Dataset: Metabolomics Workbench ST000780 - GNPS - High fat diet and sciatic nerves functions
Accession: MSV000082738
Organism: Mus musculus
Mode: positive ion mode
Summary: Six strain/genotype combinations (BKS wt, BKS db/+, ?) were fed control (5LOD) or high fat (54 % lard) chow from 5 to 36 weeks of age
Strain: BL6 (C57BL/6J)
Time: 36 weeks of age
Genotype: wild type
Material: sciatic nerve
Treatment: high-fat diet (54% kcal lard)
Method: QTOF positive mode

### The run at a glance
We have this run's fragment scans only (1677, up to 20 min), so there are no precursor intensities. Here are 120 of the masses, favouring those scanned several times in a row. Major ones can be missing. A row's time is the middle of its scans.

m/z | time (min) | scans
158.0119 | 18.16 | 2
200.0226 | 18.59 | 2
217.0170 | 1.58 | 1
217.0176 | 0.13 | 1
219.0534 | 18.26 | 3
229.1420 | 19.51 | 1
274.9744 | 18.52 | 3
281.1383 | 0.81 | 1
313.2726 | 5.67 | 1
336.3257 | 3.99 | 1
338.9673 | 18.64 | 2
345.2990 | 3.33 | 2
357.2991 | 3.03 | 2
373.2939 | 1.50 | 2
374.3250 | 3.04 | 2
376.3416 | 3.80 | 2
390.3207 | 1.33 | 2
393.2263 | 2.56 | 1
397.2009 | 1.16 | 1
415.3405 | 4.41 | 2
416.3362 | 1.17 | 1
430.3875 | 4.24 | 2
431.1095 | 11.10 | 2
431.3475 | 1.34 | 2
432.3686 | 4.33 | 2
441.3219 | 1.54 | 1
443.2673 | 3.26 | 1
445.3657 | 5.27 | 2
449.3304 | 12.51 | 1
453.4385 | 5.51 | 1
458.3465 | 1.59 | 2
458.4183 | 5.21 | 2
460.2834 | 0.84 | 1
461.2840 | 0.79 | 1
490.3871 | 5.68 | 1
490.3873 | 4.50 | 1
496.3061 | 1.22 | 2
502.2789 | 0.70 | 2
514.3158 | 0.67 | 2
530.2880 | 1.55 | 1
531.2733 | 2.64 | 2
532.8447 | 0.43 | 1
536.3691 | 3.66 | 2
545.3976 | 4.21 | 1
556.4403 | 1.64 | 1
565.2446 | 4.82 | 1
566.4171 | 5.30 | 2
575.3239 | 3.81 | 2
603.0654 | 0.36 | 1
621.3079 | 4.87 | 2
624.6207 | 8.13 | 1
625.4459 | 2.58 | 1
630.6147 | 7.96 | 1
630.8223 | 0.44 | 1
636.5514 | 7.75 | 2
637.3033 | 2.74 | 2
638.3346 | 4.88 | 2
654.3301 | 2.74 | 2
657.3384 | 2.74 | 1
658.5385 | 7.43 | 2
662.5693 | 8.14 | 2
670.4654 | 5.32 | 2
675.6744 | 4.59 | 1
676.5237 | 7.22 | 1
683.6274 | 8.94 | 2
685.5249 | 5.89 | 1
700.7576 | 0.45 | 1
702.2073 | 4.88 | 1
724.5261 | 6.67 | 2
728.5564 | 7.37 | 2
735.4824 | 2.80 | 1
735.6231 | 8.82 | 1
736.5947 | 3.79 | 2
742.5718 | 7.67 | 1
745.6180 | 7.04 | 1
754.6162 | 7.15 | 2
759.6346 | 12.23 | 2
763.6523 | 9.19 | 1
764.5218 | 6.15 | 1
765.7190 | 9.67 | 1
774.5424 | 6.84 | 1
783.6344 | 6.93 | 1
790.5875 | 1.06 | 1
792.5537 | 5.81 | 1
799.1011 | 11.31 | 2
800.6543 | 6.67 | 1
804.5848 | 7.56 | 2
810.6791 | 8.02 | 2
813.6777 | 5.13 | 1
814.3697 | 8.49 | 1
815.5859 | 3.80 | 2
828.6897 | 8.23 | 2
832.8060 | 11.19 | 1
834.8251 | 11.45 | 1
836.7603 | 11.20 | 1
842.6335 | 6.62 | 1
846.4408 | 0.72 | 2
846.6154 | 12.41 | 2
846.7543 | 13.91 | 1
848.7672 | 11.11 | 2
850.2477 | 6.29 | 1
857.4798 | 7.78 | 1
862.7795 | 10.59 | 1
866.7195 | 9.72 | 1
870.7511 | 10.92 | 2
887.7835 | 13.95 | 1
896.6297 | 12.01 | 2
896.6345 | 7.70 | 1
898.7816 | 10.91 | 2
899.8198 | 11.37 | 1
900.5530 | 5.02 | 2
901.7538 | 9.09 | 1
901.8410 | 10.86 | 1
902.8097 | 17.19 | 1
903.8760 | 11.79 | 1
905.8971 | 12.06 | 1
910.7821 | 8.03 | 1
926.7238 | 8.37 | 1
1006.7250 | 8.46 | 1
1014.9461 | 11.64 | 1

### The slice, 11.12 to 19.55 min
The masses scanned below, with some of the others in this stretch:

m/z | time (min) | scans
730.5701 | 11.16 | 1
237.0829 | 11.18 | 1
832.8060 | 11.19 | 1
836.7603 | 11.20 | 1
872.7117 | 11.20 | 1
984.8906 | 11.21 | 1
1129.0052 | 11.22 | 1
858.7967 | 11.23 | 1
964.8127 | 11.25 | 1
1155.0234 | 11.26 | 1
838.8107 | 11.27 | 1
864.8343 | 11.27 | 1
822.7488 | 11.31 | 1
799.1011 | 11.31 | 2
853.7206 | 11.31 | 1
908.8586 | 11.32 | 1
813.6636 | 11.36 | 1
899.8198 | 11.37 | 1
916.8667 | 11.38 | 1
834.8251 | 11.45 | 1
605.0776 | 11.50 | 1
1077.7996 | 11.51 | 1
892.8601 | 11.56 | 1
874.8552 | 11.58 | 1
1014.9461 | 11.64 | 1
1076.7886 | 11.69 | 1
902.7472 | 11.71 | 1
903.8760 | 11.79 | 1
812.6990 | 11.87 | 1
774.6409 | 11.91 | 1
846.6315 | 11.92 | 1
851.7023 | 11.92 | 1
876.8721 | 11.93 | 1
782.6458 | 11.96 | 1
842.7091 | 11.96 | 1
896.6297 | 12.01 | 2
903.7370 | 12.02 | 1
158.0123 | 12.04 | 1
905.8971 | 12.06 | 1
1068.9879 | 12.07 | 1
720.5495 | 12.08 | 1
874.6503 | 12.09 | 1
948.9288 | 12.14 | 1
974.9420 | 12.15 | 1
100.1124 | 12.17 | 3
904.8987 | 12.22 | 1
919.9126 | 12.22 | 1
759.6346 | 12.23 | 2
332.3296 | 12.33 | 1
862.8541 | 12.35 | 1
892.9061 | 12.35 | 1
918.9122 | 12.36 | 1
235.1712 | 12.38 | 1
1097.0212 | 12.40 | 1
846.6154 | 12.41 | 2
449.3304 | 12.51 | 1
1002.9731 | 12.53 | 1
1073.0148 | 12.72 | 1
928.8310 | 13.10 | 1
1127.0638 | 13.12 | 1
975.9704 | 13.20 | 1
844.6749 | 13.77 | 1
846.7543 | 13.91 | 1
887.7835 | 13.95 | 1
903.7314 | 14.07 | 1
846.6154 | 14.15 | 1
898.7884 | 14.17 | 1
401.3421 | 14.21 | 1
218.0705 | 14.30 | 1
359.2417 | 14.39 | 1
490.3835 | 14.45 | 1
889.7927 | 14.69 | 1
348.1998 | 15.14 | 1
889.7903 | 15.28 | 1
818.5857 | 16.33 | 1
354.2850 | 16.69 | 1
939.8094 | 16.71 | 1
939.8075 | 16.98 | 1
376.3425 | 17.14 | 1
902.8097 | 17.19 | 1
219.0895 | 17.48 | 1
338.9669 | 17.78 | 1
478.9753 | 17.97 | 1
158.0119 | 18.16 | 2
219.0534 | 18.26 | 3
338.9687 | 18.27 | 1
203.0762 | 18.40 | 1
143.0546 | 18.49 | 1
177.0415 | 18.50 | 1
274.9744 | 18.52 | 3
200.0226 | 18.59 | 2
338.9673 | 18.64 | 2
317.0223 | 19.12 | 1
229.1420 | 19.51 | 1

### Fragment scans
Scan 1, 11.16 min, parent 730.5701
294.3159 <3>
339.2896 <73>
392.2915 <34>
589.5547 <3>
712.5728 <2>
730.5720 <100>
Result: Assigned product ions: 392.2915 C20H43NO4P+, 339.2896 C21H39O3+. Composition C41H81NO7P+; not identified further. Confidence 1.00.

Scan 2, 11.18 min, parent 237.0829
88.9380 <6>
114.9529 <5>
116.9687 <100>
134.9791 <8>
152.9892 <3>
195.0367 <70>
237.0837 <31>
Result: Likely inorganic or metal-containing ion. Confidence 0.93.

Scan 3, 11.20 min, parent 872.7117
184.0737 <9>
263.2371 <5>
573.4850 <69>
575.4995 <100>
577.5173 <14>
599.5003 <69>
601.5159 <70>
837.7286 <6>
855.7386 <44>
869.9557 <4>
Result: Best ion formula, uncertain: C50H99NO8P+. Another ion of the same compound would help confirm this.

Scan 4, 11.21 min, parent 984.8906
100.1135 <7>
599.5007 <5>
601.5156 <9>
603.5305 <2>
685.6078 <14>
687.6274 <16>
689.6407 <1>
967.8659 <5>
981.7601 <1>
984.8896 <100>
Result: Peaks explained: 687.6274 C45H83O4+, 599.5007 C39H67O4+. Composition C63H118NO6+; not identified further. Confidence 1.00. Likely class: Glycerolipids.

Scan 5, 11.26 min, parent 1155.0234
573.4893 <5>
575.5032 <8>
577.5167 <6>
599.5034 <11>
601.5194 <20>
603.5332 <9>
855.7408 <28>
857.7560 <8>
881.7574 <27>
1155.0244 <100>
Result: Assigned ions: 881.7574 C57H101O6+, 857.7560 C55H101O6+, 855.7408 C55H99O6+. C73H136NO8+; most likely C73H132O8 as [M+NH4]+. No structure assigned. Confidence 0.99. Likely class: Glycerolipids.
Chance of each structure for C73H132O8 [M+NH4]+:
- CCCCCC=CCC=CCCCCCCCC(=O)OCC(COC(=O)CCCCCCCC=CCC=CCCCCC)OC(=O)CCCCCCCC(CCCCCCCCC)OC(=O)CCCCCCCCCCCCCCC: 0.22
- CCCCCC=CCC=CCCCCCCCC(=O)OCC(COC(=O)CCCCCCCC=CCC=CCCCCC)OC(=O)CCCCCC(CCCCCCCCCCC)OC(=O)CCCCCCCCCCCCCCC: 0.18
- CCCCCC=CCC=CCCCCCCCC(=O)OCC(COC(=O)CCCCCCCC=CCC=CCCCCC)OC(=O)CCCC(CCCCCCCCCCCCC)OC(=O)CCCCCCCCCCCCCCC: 0.13
- not listed: 0.47

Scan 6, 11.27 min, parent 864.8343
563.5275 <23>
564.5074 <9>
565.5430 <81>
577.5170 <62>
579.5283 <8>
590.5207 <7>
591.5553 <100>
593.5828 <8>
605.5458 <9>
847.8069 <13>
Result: Composition C55H110NO5+; not identified further. This scan alone may not settle the call.

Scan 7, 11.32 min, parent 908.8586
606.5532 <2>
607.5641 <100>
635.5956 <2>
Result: Level 3: TG 54:0 | C57H110O6 | [M+NH4]+.

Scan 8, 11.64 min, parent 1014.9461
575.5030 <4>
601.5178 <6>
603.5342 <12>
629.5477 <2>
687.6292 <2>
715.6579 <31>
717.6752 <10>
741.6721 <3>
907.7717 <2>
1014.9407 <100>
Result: Fragments: 715.6579 C47H87O4+, 603.5342 C39H71O4+. Best ion formula, uncertain: C65H124NO6+.

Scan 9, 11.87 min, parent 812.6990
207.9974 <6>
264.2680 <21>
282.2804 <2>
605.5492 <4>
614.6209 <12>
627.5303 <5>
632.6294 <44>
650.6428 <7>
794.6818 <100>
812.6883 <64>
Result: Fragment formulas: 614.6209 C42H80NO+, 264.2680 C18H34N+. Composition C48H94NO8+; not identified further.

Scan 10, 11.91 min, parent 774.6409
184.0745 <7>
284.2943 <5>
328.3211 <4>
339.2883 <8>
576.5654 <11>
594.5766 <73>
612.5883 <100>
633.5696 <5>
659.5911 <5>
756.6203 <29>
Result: Peaks explained: 633.5696 C37H77O7+, 339.2883 C21H39O3+, 284.2943 C18H38NO+. Composition C44H88NO9+; not identified further. Confidence 0.98.

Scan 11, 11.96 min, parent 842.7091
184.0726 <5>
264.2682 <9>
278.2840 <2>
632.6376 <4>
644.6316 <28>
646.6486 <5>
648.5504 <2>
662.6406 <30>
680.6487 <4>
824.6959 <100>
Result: Fragments: 824.6959 C49H94NO8+, 646.6486 C43H84NO2+, 644.6316 C43H82NO2+, 264.2682 C18H34N+. C49H96NO9+; most likely C49H95NO9 as [M+H]+. No structure assigned. Confidence 0.98.

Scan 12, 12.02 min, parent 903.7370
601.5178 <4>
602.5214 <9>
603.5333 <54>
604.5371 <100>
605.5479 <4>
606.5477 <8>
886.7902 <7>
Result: Best ion formula, uncertain: C57H100NaO6+. This spectrum alone may not be enough to confirm it. Confidence 0.60.

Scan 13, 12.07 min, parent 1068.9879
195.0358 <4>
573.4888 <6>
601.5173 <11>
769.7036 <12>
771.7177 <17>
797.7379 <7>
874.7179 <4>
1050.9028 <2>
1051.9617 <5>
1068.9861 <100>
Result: Fragment formulas: 1051.9617 C69H127O6+, 797.7379 C53H97O4+, 769.7036 C51H93O4+, 601.5173 C39H69O4+. Composition C69H130NO6+; not identified further. Confidence 0.98.

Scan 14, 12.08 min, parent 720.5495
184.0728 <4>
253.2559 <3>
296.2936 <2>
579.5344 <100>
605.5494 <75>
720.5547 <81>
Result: Lipid: PE 34:0 (C39H78NO8P, [M+H]+). Sum composition; the individual chains are not resolved.

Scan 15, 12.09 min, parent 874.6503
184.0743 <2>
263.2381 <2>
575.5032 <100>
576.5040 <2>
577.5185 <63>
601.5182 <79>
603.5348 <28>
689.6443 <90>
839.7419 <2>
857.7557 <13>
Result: Fragments: 689.6443 C45H85O4+, 601.5182 C39H69O4+, 577.5185 C37H69O4+, 575.5032 C37H67O4+. Fragments are those of a phosphatidylserine. Mass fits PS 42:1, C48H92NO10P, as [M+H]+. Sum composition; the individual chains are not resolved.

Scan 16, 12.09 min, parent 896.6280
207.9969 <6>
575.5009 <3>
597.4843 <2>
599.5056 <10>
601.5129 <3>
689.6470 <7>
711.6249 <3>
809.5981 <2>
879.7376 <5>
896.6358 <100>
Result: Comes out with scan 15, and the two masses fit one molecule, C48H92NO10P, as [M+H]+ there and [M+Na]+ here. A weak lead: PS 42:1, C48H92NO10P, [M+Na]+. Confidence 0.58.

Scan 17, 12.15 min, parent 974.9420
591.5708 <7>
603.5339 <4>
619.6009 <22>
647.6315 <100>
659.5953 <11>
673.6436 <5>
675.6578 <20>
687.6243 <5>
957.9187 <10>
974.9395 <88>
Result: Fragments: 647.6315 C43H83O3+, 619.6009 C41H79O3+. Tentative: TG O-60:2 (C63H120O5, [M+NH4]+).

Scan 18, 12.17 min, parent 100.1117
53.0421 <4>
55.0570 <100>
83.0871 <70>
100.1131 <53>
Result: Composition C6H14N+; not identified further.

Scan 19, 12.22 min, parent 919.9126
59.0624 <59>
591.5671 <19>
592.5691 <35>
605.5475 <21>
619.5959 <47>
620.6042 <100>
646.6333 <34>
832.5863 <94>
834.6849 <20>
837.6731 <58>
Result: No formula scored well. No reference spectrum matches.

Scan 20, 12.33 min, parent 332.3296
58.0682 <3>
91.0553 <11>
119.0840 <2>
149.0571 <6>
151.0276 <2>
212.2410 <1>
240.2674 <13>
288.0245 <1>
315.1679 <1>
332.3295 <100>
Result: Best ion formula, uncertain: C23H42N+. This spectrum alone may not be enough to confirm it. Confidence 0.69.

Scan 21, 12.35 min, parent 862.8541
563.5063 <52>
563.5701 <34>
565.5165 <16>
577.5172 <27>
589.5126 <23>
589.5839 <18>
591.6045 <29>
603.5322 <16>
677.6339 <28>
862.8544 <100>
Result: Assigned product ions: 591.6045 C40H79O2+, 565.5165 C36H69O4+. Best ion formula, uncertain: C56H112NO4+.

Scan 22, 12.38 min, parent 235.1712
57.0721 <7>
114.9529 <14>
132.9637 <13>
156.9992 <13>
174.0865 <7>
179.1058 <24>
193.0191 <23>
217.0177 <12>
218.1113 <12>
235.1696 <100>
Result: No formula scored well. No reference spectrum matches.

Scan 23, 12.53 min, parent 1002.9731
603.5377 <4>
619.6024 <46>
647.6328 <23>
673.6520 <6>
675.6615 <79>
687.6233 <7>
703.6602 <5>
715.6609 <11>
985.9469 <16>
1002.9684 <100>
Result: No formula scored well. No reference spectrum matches. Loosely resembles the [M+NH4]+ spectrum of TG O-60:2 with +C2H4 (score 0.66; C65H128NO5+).

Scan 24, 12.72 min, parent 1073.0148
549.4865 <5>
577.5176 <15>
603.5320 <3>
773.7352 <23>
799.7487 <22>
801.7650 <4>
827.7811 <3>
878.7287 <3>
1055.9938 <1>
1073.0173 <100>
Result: Composition C69H134NO6+; not identified further. Confidence 0.94. Likely class: Glycerolipids.

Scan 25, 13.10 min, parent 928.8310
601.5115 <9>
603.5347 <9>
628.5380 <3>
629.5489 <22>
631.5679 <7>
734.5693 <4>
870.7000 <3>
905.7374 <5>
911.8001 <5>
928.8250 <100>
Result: Fragment formulas: 631.5679 C41H75O4+, 629.5489 C41H73O4+, 603.5347 C39H71O4+. Precursor ion composition C59H110NO6+; no structure assigned.

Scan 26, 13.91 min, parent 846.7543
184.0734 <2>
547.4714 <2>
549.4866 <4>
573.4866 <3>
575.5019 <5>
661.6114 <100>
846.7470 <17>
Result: Fragments: 661.6114 C43H81O4+, 575.5019 C37H67O4+. C53H100NO6+; most likely C53H96O6 as [M+NH4]+. No structure assigned. Confidence 0.97. Likely class: Glycerolipids.

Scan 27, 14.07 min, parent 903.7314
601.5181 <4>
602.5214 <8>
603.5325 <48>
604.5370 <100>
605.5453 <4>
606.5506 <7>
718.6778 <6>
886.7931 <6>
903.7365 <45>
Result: Best ion formula, uncertain: C57H100NaO6+.

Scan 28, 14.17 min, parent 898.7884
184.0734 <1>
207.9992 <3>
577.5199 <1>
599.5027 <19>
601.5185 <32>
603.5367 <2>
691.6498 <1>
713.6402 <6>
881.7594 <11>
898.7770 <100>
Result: Peaks explained: 881.7594 C57H101O6+, 603.5367 C39H71O4+, 601.5185 C39H69O4+, 599.5027 C39H67O4+. C57H104NO6+; most likely C57H100O6 as [M+NH4]+. No structure assigned. Confidence 0.95.

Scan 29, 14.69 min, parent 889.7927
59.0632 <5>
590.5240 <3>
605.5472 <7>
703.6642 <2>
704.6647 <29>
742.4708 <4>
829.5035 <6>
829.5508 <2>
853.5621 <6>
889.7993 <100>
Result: Composition C55H105N2O6+; not identified further. Another ion of the same compound would help confirm this. Confidence 0.98.

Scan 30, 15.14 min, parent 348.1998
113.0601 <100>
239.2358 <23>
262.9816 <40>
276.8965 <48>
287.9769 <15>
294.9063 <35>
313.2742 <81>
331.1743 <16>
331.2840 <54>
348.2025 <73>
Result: Mass differences fit NH3 to 331.1743. Assigned ions: 331.1743 C16H27O7+, 113.0601 C6H9O2+. Tentatively Tetraethylene glycol dimethacrylate, C=C(C)C(=O)OCCOCCOCCOCCOC(=O)C(=C)C or a related isomer (C16H26O7, [M+NH4]+). Some main peaks are unassigned, so the spectrum may be mixed.

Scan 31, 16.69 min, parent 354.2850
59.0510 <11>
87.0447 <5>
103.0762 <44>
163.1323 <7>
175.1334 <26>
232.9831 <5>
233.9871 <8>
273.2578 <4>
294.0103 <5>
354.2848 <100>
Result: Fragments: 175.1334 C9H19O3+, 163.1323 C8H19O3+, 103.0762 C5H11O2+, 87.0447 C4H7O2+. C17H40NO6+; most likely C17H36O6 as [M+NH4]+. No structure assigned. Confidence 0.82.
Chance of each structure for C17H36O6 [M+NH4]+:
- CCCCOCCOCCOCOCCOCCOCCCC: 0.35
- not listed: 0.65

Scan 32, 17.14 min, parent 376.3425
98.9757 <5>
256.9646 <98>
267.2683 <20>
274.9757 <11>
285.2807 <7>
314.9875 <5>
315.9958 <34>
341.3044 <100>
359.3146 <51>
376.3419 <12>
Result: Assigned product ions: 359.3146 C21H43O4+, 341.3044 C21H41O3+, 285.2807 C18H37O2+, 267.2683 C18H35O+. A weak lead: MG 18:0, C21H42O4, [M+NH4]+. Confidence 0.63.

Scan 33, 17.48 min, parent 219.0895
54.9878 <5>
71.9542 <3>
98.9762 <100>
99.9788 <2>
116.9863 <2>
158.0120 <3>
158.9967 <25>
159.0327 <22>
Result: Likely metal adduct ion. Confidence 0.71.

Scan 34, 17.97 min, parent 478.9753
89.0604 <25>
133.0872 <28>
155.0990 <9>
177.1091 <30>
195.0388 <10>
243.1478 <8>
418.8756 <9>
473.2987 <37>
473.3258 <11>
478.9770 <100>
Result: By mass alone: 89.0604 C4H9O2+. Commonly read as 89.0604 (polyethylene glycol unit), though other structures fit. No formula scored well. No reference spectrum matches.

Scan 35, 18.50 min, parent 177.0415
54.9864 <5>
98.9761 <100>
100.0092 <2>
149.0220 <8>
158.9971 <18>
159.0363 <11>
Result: Likely metal adduct ion. Confidence 0.84.

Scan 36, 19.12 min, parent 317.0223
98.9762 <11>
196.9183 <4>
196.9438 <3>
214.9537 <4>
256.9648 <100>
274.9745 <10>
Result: Likely inorganic or metal-containing ion. Confidence 0.80.

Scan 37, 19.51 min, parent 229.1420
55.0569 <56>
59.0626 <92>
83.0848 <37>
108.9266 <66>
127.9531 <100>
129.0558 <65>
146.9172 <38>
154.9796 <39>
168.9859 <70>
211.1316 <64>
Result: Mass differences fit H2O to 211.1316, C6H10O4 to 83.0848. By mass alone: 83.0848 C6H11+. No formula scored well. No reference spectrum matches.

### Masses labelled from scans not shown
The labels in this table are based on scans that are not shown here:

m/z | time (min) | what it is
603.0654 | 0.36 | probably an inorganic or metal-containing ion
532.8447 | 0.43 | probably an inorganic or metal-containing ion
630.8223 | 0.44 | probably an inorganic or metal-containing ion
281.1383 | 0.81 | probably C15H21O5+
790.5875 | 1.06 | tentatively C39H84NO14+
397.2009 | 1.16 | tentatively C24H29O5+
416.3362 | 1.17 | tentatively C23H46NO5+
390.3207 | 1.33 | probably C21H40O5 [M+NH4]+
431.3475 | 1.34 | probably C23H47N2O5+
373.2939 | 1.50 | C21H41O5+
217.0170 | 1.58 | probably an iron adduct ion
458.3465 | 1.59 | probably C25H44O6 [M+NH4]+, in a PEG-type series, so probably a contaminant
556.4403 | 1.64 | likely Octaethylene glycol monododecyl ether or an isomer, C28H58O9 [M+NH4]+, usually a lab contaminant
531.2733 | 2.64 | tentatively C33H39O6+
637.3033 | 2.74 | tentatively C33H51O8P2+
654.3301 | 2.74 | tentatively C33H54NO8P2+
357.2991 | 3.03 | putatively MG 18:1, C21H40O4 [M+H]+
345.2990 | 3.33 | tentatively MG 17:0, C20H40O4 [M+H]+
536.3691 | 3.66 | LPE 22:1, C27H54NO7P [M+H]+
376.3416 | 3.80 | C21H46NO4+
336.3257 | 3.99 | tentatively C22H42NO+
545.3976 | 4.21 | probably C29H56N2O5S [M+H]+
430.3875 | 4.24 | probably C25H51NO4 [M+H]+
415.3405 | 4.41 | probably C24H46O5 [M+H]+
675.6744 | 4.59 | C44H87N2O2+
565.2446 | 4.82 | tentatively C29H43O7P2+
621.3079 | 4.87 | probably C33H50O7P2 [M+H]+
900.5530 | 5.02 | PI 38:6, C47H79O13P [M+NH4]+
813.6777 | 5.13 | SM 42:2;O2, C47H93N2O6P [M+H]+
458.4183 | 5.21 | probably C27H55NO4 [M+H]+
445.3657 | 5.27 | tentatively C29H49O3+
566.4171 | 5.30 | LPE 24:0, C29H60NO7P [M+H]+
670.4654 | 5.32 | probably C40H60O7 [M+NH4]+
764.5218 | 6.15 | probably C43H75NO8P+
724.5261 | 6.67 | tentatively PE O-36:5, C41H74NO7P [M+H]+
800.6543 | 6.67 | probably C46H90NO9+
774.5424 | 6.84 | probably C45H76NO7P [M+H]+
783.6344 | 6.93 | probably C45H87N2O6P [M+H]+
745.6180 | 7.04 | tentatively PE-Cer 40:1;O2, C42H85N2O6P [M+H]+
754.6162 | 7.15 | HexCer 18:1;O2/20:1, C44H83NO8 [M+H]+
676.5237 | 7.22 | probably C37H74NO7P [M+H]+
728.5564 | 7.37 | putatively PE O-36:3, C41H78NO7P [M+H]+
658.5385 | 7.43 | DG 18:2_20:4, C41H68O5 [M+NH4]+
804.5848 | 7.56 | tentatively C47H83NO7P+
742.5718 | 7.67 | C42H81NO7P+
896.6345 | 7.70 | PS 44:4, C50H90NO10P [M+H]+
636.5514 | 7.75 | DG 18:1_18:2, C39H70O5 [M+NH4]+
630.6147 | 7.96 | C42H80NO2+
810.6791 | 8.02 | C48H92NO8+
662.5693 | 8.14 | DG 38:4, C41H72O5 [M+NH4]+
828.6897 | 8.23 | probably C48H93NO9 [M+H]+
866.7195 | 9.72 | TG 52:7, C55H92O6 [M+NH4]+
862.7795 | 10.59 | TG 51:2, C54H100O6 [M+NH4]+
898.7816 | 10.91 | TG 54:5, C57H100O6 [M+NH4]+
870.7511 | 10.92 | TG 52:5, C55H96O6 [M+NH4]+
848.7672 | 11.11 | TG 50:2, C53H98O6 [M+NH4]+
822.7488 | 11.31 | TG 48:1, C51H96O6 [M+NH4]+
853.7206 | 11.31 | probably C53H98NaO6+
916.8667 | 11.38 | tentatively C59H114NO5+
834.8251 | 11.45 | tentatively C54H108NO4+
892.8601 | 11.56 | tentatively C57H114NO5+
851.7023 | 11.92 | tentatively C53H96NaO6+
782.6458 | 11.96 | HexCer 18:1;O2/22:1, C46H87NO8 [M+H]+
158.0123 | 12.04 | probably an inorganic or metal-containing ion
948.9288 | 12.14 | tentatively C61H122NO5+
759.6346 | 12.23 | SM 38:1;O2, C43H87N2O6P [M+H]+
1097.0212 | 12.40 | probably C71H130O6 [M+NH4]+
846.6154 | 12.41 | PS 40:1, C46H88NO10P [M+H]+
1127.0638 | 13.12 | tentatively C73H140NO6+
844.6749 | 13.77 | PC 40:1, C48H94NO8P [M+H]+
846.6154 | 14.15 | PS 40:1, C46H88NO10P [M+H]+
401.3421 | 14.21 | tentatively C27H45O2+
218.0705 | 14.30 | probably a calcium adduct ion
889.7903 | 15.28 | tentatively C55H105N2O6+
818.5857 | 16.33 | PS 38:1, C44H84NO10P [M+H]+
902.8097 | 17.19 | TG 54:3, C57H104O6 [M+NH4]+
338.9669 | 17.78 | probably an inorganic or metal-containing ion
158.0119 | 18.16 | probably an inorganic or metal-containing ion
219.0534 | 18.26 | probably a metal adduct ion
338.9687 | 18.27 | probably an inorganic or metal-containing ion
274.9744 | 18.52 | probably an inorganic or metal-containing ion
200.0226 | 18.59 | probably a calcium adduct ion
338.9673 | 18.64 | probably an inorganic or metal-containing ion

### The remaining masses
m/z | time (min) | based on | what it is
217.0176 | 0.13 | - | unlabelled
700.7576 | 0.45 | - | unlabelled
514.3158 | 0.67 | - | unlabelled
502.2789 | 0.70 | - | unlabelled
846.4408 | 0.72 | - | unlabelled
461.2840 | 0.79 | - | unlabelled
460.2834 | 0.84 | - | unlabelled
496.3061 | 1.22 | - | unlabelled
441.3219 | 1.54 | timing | probably [M+H]+ of the molecule that gives 458.3465 (C25H44O6), in a PEG-type series, so probably a contaminant
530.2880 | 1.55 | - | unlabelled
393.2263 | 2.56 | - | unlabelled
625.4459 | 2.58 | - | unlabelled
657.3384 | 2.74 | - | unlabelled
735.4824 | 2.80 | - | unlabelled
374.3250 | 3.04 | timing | probably [M+NH4]+ of the molecule that gives 357.2991 (putatively MG 18:1)
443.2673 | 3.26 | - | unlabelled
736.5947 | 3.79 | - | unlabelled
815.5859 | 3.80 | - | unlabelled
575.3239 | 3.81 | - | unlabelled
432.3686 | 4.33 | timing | probably [M+NH4]+ of the molecule that gives 415.3405 (C24H46O5)
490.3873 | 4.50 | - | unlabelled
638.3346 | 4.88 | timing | probably [M+NH4]+ of the molecule that gives 621.3079 (C33H50O7P2)
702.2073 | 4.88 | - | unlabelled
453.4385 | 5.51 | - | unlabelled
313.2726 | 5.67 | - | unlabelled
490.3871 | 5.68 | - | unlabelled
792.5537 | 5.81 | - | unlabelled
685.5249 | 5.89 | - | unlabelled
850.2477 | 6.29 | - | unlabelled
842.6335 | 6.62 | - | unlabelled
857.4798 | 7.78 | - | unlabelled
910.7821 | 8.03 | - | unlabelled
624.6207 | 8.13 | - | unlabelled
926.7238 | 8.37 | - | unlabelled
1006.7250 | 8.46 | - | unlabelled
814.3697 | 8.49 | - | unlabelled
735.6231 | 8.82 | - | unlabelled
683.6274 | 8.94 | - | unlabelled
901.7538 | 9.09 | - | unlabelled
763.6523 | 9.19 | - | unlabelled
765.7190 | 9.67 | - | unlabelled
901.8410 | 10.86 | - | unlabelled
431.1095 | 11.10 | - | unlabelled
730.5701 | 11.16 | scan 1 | C41H81NO7P+
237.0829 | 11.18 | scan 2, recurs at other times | probably an inorganic or metal-containing ion (perhaps background, or a peak's tail)
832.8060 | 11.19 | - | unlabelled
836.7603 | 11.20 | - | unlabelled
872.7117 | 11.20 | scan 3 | tentatively C50H99NO8P+
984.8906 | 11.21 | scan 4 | C63H118NO6+
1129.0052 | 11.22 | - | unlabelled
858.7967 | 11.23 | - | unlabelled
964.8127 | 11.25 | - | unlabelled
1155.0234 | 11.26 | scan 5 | probably C73H132O8 [M+NH4]+
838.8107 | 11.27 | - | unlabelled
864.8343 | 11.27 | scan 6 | probably C55H110NO5+
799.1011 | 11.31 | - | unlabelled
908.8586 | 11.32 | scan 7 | TG 54:0, C57H110O6 [M+NH4]+
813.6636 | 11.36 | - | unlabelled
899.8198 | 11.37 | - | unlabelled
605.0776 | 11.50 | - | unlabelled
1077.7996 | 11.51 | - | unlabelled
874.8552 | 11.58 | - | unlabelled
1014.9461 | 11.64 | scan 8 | tentatively C65H124NO6+
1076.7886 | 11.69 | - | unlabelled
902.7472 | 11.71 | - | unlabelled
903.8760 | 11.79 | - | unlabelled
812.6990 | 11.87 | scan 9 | probably C48H94NO8+
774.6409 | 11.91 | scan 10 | C44H88NO9+
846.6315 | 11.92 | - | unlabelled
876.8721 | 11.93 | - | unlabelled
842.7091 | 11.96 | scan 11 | probably C49H95NO9 [M+H]+
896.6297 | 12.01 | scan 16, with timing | probably [M+Na]+ of the molecule that gives 874.6503 (PS 42:1)
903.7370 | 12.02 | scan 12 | tentatively C57H100NaO6+
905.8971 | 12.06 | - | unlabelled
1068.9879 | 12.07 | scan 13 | C69H130NO6+
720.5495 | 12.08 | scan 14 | PE 34:0, C39H78NO8P [M+H]+
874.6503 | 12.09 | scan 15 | PS 42:1, C48H92NO10P [M+H]+
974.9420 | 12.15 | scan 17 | tentatively TG O-60:2 or an isomer, C63H120O5 [M+NH4]+
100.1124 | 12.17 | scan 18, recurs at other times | probably C6H14N+ (perhaps background, or a peak's tail)
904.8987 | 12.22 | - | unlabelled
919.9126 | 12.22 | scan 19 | unlabelled
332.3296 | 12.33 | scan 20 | tentatively C23H42N+
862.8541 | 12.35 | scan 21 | tentatively C56H112NO4+
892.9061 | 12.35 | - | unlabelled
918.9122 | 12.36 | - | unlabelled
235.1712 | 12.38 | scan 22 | unlabelled
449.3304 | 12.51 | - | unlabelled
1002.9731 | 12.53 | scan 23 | unlabelled
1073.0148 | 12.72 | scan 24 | C69H134NO6+
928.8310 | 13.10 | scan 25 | C59H110NO6+
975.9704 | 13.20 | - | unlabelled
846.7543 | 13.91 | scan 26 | probably C53H96O6 [M+NH4]+
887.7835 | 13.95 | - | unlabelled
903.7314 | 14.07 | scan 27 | tentatively C57H100NaO6+
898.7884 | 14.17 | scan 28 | probably C57H100O6 [M+NH4]+
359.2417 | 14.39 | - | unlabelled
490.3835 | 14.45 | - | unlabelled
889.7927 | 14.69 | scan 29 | probably C55H105N2O6+
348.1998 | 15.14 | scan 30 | tentatively Tetraethylene glycol dimethacrylate or an isomer, C16H26O7 [M+NH4]+ (the spectrum may be mixed), usually a lab contaminant
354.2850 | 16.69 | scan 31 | probably C17H36O6 [M+NH4]+
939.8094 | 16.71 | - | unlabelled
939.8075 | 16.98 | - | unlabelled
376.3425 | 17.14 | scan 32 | tentatively MG 18:0, C21H42O4 [M+NH4]+
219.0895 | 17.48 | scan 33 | probably a metal adduct ion
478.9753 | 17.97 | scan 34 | unlabelled
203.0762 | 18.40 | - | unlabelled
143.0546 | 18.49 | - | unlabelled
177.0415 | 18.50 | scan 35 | probably a metal adduct ion
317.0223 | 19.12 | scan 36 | probably an inorganic or metal-containing ion
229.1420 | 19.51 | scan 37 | unlabelled

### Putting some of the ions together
- At 1.59 min, 2 masses probably come from one molecule, C25H44O6, in a PEG-type series, so probably a contaminant: 458.3465 [M+NH4]+ and 441.3219 [M+H]+.
- At 3.03 min, 2 masses probably come from one molecule, putatively MG 18:1 (C21H40O4): 357.2991 [M+H]+ and 374.3250 [M+NH4]+.
- At 4.41 min, 2 masses probably come from one molecule, C24H46O5: 415.3405 [M+H]+ and 432.3686 [M+NH4]+.
- At 4.87 min, 2 masses probably come from one molecule, C33H50O7P2: 621.3079 [M+H]+ and 638.3346 [M+NH4]+.
- At 12.09 min, 2 masses probably come from one molecule, PS 42:1 (C48H92NO10P): 874.6503 [M+H]+ and 896.6297 [M+Na]+.